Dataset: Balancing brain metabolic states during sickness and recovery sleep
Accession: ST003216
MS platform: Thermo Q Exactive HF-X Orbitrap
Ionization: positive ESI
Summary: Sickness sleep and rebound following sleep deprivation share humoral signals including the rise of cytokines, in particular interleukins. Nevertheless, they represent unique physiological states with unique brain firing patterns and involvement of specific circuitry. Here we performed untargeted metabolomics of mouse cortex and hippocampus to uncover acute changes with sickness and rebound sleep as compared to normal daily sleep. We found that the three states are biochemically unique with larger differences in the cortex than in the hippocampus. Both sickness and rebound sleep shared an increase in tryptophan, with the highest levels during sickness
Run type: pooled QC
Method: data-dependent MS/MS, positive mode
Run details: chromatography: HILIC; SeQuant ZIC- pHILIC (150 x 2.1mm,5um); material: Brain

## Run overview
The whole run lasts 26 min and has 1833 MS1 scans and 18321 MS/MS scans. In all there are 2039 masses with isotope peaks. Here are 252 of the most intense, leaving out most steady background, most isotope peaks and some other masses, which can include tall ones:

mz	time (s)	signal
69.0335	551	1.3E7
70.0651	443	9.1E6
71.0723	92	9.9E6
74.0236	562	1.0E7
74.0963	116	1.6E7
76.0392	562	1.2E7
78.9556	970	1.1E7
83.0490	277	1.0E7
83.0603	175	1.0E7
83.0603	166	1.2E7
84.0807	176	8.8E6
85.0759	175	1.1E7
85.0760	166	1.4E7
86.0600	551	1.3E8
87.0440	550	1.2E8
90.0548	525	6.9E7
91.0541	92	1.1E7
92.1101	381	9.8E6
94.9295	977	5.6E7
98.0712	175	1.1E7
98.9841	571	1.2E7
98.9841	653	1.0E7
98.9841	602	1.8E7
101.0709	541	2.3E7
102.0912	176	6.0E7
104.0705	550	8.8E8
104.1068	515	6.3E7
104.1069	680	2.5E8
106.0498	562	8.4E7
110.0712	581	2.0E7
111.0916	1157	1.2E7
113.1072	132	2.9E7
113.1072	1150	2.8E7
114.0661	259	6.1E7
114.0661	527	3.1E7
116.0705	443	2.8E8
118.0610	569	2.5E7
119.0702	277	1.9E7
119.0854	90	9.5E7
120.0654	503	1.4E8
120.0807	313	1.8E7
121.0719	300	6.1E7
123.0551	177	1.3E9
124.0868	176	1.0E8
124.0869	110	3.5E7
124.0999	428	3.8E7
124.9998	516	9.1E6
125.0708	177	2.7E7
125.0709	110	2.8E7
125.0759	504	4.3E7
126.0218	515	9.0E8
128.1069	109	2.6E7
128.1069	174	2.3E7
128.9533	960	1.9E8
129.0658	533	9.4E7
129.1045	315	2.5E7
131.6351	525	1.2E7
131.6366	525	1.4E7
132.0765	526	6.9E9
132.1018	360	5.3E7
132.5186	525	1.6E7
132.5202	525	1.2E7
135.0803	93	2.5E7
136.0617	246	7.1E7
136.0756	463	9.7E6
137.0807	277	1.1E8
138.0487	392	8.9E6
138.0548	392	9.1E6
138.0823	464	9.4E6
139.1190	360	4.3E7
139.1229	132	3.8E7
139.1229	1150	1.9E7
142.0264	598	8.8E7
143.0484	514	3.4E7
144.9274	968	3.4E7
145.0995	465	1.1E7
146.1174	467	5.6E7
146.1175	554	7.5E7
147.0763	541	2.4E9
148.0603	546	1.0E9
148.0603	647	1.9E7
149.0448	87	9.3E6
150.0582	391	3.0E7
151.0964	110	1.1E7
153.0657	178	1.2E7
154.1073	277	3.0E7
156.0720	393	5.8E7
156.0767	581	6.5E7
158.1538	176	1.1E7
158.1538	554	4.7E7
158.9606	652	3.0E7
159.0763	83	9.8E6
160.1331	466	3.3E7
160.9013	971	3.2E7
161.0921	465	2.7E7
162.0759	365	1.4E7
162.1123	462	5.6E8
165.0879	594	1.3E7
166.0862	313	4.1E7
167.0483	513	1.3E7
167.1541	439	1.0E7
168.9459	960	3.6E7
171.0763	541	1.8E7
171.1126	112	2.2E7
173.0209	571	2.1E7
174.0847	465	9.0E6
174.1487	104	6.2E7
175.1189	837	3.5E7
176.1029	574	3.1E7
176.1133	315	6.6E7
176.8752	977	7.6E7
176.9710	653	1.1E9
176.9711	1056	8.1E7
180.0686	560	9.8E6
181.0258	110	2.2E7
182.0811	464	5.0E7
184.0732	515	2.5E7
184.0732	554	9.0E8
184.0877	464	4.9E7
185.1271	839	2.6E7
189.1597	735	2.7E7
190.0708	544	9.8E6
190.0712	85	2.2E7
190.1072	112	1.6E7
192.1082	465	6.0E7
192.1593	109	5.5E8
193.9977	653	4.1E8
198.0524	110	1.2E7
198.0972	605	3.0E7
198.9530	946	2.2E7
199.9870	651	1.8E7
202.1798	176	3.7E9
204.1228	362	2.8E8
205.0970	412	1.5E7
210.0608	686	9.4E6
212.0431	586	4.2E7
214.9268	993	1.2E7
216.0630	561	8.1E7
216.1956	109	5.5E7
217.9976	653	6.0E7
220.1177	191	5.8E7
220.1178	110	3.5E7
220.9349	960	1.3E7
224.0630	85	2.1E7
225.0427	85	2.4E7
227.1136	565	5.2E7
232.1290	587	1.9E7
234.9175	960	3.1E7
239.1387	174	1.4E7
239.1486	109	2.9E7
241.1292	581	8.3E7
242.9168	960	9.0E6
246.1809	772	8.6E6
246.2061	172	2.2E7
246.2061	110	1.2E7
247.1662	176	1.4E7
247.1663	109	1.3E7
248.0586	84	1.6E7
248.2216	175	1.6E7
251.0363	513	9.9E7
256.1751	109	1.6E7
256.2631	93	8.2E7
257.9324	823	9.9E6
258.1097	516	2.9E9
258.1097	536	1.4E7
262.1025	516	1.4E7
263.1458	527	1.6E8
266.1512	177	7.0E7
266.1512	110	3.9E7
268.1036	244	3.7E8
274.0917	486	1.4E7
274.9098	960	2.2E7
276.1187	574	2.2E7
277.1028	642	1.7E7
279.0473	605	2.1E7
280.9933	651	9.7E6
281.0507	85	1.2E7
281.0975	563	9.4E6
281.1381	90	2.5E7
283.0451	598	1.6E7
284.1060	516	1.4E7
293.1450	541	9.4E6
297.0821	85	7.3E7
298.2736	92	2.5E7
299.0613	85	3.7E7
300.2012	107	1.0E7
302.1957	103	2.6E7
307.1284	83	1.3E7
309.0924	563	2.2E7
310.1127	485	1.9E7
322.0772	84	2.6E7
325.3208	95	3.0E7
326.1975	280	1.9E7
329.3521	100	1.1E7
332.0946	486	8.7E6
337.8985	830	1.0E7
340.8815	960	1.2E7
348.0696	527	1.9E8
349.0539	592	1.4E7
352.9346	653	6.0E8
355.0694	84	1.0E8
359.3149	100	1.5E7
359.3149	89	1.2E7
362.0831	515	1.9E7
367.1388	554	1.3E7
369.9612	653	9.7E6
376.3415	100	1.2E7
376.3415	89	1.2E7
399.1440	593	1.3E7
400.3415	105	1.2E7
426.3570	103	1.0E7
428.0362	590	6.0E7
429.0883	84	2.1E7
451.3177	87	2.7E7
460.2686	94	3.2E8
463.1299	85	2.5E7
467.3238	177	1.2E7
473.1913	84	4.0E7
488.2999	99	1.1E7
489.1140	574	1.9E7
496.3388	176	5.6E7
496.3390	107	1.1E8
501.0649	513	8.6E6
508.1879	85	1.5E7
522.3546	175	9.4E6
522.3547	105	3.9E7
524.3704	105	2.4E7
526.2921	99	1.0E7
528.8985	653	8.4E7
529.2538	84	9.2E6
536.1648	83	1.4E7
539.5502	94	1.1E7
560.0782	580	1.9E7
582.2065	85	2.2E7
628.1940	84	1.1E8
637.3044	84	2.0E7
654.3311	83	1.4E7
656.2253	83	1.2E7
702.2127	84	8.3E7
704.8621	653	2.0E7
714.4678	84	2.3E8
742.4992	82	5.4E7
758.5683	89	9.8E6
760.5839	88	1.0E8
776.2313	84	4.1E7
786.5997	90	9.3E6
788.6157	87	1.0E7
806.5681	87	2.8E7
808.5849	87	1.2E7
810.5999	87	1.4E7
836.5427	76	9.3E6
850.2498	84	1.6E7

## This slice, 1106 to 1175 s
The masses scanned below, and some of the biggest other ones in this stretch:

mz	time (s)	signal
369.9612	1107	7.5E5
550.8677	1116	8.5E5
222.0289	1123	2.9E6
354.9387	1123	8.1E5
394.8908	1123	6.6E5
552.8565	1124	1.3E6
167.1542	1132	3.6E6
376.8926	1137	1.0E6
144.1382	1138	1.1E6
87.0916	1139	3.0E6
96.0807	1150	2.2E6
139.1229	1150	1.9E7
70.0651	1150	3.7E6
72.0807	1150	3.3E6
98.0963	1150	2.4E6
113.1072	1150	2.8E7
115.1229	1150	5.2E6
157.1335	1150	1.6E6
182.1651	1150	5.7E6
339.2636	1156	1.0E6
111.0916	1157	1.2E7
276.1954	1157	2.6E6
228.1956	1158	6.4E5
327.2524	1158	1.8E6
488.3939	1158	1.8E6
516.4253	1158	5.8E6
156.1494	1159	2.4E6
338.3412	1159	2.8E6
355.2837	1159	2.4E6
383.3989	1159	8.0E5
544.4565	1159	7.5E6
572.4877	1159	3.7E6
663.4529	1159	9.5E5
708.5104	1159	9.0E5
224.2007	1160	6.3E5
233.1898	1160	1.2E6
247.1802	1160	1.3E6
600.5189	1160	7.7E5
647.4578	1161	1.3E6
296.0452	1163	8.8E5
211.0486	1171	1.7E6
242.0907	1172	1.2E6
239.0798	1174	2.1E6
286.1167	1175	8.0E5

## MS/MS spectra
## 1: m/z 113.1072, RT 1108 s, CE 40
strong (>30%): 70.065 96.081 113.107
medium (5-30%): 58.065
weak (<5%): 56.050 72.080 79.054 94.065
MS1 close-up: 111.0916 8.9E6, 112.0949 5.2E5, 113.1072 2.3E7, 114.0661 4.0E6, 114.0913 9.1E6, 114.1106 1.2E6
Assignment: The ion is C6H13N2+. Estimated probability 1.00.
Peak assignments: 56.050 = C3H6N+; 58.065 = C3H8N+; 70.065 = C4H8N+; 96.081 = C6H10N+; 113.107 = precursor

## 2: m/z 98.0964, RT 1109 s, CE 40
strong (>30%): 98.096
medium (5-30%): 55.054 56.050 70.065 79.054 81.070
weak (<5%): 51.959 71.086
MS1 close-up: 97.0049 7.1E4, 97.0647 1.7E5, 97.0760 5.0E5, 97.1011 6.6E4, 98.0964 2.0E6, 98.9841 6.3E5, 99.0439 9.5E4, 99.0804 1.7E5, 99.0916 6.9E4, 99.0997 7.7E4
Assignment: The ion is C6H12N+. Estimated probability 0.99.
Peak assignments: 55.054 = C4H7+; 56.050 = C3H6N+; 70.065 = C4H8N+; 71.086 = C5H11+; 81.070 = C6H9+; 98.096 = precursor

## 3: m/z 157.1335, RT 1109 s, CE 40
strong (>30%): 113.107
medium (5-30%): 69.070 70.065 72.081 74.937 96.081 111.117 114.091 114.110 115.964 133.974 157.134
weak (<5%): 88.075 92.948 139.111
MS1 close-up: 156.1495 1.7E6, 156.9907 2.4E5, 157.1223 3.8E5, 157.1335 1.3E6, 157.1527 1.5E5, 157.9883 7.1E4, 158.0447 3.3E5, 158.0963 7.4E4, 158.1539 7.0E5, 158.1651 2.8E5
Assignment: The ion is C8H17N2O+. Estimated probability 0.99.
Peak assignments: 69.070 = C5H9+; 70.065 = C4H8N+; 72.081 = C4H10N+; 96.081 = C6H10N+; 113.107 = C6H13N2+; 114.091 = C6H12NO+; 157.134 = precursor

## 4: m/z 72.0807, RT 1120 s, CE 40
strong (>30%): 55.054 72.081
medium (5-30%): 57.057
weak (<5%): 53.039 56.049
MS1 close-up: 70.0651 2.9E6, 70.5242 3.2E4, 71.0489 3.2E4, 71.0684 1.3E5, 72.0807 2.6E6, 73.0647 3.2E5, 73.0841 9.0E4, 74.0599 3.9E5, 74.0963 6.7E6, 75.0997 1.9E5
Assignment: The ion is C4H10N+. Estimated probability 1.00.
Peak assignments: 55.054 = C4H7+; 72.081 = precursor

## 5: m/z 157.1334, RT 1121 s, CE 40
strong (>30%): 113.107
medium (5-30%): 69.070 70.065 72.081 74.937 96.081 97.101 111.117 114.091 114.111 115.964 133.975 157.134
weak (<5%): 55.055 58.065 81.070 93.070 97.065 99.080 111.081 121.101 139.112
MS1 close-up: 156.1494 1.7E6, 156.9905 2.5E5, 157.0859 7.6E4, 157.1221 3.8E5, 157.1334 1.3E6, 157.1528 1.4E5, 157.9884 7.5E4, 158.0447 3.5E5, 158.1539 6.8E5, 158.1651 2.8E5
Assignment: Likely formula C8H16N2O ([M+H]+, ion C8H17N2O+). Estimated probability 0.75.
Peak assignments: 69.070 = C5H9+; 70.065 = C4H8N+; 72.081 = C4H10N+; 81.070 = C6H9+; 96.081 = C6H10N+; 97.065 = C6H9O+; 97.101 = C7H13+; 113.107 = C6H13N2+; 114.091 = C6H12NO+; 157.134 = precursor

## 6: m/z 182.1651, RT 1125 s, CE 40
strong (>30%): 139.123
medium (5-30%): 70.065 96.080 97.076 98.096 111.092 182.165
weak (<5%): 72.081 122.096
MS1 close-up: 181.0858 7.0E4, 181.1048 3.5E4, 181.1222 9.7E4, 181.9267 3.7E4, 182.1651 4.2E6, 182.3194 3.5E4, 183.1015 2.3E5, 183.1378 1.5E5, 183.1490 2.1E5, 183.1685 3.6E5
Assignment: Likely formula C10H19N3 ([M+H]+, ion C10H20N3+). Estimated probability 0.82.
Peak assignments: 70.065 = C4H8N+; 96.080 = C6H10N+; 97.076 = C5H9N2+; 98.096 = C6H12N+; 111.092 = C6H11N2+; 139.123 = C8H15N2+; 182.165 = precursor

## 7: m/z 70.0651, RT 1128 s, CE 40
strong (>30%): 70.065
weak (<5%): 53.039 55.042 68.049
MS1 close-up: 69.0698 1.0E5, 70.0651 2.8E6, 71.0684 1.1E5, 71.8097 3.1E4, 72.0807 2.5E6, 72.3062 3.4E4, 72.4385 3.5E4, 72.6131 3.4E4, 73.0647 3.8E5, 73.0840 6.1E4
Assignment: The ion is C4H8N+. Estimated probability 1.00.
Peak assignments: 53.039 = C4H5+; 70.065 = precursor

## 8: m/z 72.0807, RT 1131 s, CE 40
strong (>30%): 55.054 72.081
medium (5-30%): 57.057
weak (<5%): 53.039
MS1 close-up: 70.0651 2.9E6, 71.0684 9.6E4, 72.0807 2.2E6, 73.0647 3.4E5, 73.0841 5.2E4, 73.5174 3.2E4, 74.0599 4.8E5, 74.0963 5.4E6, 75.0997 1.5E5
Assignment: The ion is C4H10N+. Estimated probability 1.00.
Peak assignments: 55.054 = C4H7+; 72.081 = precursor

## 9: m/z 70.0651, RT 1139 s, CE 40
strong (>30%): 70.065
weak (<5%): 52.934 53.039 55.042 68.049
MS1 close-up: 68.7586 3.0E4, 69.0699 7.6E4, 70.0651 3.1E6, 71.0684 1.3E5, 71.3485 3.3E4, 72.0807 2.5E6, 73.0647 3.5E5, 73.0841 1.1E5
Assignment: The ion is C4H8N+.

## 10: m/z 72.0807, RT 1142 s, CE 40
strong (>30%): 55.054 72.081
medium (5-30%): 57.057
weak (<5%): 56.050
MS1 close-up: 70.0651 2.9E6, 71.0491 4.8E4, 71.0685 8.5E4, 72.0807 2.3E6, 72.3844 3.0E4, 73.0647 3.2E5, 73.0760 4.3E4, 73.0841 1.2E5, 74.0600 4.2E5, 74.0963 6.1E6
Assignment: The ion is C4H10N+. Estimated probability 1.00.
Peak assignments: 55.054 = C4H7+; 56.050 = C3H6N+; 72.081 = precursor

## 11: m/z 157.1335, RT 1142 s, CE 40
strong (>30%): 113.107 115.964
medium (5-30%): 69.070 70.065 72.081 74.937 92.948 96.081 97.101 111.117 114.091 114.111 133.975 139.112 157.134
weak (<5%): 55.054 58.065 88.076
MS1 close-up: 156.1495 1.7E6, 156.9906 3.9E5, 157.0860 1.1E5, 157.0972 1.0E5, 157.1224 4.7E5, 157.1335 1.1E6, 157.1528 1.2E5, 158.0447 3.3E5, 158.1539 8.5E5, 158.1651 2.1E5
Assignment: Likely formula C8H16N2O ([M+H]+, ion C8H17N2O+). Estimated probability 0.75. The spectrum may be mixed.
Peak assignments: 69.070 = C5H9+; 70.065 = C4H8N+; 72.081 = C4H10N+; 88.076 = C4H10NO+; 96.081 = C6H10N+; 97.101 = C7H13+; 113.107 = C6H13N2+; 114.091 = C6H12NO+; 157.134 = precursor

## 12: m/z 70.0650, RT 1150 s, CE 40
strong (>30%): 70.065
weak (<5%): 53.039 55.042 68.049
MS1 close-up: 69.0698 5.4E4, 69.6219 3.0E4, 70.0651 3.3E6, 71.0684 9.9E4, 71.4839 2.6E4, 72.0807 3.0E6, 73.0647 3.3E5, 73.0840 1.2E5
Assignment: The ion is C4H8N+.

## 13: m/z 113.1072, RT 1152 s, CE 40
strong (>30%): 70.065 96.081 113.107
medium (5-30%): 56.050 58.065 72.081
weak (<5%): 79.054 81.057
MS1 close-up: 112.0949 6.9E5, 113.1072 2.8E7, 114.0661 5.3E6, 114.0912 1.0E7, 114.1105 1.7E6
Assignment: The ion is C6H13N2+. Estimated probability 1.00.
Peak assignments: 56.050 = C3H6N+; 58.065 = C3H8N+; 70.065 = C4H8N+; 72.081 = C4H10N+; 96.081 = C6H10N+; 113.107 = precursor

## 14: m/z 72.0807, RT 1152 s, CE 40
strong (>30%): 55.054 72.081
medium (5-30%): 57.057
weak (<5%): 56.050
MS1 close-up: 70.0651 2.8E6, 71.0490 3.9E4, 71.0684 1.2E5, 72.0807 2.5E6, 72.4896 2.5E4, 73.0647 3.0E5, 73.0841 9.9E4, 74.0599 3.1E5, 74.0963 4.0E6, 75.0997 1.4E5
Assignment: The ion is C4H10N+. Estimated probability 1.00.
Peak assignments: 55.054 = C4H7+; 72.081 = precursor

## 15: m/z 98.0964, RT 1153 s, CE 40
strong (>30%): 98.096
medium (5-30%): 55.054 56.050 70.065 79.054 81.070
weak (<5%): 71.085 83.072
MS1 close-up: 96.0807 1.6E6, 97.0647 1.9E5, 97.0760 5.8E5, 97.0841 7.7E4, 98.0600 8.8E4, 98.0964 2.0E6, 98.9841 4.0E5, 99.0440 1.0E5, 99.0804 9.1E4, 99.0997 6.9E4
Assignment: The ion is C6H12N+. Estimated probability 0.99.
Peak assignments: 55.054 = C4H7+; 56.050 = C3H6N+; 70.065 = C4H8N+; 71.085 = C5H11+; 81.070 = C6H9+; 98.096 = precursor

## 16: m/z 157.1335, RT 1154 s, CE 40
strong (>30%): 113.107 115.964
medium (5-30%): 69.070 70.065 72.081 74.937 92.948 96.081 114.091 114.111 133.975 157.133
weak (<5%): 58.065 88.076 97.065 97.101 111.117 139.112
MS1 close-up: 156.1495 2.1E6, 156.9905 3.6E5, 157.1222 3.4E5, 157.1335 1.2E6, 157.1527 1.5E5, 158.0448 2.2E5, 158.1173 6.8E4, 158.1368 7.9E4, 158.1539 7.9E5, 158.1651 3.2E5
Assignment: Likely formula C8H16N2O ([M+H]+, ion C8H17N2O+). Estimated probability 0.75.
Peak assignments: 69.070 = C5H9+; 70.065 = C4H8N+; 72.081 = C4H10N+; 96.081 = C6H10N+; 113.107 = C6H13N2+; 114.091 = C6H12NO+; 157.133 = precursor

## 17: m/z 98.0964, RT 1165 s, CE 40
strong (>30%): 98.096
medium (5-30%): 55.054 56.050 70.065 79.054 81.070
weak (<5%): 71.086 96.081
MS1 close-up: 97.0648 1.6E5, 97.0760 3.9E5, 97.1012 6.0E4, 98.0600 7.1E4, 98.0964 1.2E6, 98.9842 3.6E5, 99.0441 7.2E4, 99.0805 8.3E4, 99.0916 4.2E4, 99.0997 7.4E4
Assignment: The ion is C6H12N+. Estimated probability 0.99.
Peak assignments: 55.054 = C4H7+; 56.050 = C3H6N+; 70.065 = C4H8N+; 71.086 = C5H11+; 81.070 = C6H9+; 98.096 = precursor

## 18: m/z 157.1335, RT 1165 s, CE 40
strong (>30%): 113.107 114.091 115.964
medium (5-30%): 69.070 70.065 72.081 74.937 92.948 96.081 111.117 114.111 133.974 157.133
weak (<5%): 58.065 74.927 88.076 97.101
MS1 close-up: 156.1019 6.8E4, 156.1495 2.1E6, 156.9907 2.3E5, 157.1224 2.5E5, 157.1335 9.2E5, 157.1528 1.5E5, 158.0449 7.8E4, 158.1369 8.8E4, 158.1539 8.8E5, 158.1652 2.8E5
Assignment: Likely formula C8H16N2O ([M+H]+, ion C8H17N2O+). Estimated probability 0.75.
Peak assignments: 69.070 = C5H9+; 70.065 = C4H8N+; 72.081 = C4H10N+; 96.081 = C6H10N+; 113.107 = C6H13N2+; 114.091 = C6H12NO+; 157.133 = precursor

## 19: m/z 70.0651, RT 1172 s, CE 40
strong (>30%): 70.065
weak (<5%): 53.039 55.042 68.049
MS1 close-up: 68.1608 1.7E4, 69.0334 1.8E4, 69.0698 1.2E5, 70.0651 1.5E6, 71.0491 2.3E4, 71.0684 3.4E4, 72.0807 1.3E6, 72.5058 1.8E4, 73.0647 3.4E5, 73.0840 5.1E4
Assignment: The ion is C4H8N+.

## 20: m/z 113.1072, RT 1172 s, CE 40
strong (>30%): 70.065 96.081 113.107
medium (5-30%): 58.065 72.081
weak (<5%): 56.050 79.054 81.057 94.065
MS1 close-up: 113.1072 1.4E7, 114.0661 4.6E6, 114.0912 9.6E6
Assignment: The ion is C6H13N2+. Estimated probability 1.00.
Peak assignments: 58.065 = C3H8N+; 70.065 = C4H8N+; 72.081 = C4H10N+; 96.081 = C6H10N+; 113.107 = precursor

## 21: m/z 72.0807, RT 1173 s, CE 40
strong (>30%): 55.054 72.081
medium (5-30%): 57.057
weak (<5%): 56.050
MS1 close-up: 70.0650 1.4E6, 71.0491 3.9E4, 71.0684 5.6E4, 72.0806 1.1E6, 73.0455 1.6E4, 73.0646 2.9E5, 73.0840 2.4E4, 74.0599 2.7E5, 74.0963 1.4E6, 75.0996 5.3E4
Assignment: Tentative composition C4H10N+. Estimated probability 0.87.
Peak assignments: 55.054 = C4H7+; 72.081 = precursor

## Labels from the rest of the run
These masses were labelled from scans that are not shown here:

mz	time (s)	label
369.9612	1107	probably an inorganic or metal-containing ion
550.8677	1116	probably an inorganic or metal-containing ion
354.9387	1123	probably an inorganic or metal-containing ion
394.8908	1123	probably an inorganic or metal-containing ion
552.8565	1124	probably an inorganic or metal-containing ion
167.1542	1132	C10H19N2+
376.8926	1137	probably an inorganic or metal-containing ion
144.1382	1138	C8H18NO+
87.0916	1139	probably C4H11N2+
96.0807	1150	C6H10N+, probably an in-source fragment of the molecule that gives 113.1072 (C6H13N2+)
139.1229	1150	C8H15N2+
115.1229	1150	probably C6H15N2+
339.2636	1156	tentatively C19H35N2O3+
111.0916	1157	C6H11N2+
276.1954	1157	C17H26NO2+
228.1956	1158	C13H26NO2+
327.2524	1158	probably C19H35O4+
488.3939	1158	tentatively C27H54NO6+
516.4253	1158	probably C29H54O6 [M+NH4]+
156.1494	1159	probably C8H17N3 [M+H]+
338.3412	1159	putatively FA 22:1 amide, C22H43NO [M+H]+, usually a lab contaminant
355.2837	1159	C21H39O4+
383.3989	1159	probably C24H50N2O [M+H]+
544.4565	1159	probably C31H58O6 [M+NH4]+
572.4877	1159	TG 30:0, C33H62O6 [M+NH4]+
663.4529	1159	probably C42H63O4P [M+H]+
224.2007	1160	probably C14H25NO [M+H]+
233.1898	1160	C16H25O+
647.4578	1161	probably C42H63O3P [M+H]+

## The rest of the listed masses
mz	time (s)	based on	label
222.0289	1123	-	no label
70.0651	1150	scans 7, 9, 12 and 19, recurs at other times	C4H8N+ (perhaps background, or a peak's tail)
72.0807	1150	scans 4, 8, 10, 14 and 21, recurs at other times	C4H10N+ (perhaps background, or a peak's tail)
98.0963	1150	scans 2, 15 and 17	C6H12N+
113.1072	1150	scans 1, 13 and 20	C6H13N2+
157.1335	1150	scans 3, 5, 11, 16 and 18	probably C8H16N2O [M+H]+
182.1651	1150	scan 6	probably C10H19N3 [M+H]+
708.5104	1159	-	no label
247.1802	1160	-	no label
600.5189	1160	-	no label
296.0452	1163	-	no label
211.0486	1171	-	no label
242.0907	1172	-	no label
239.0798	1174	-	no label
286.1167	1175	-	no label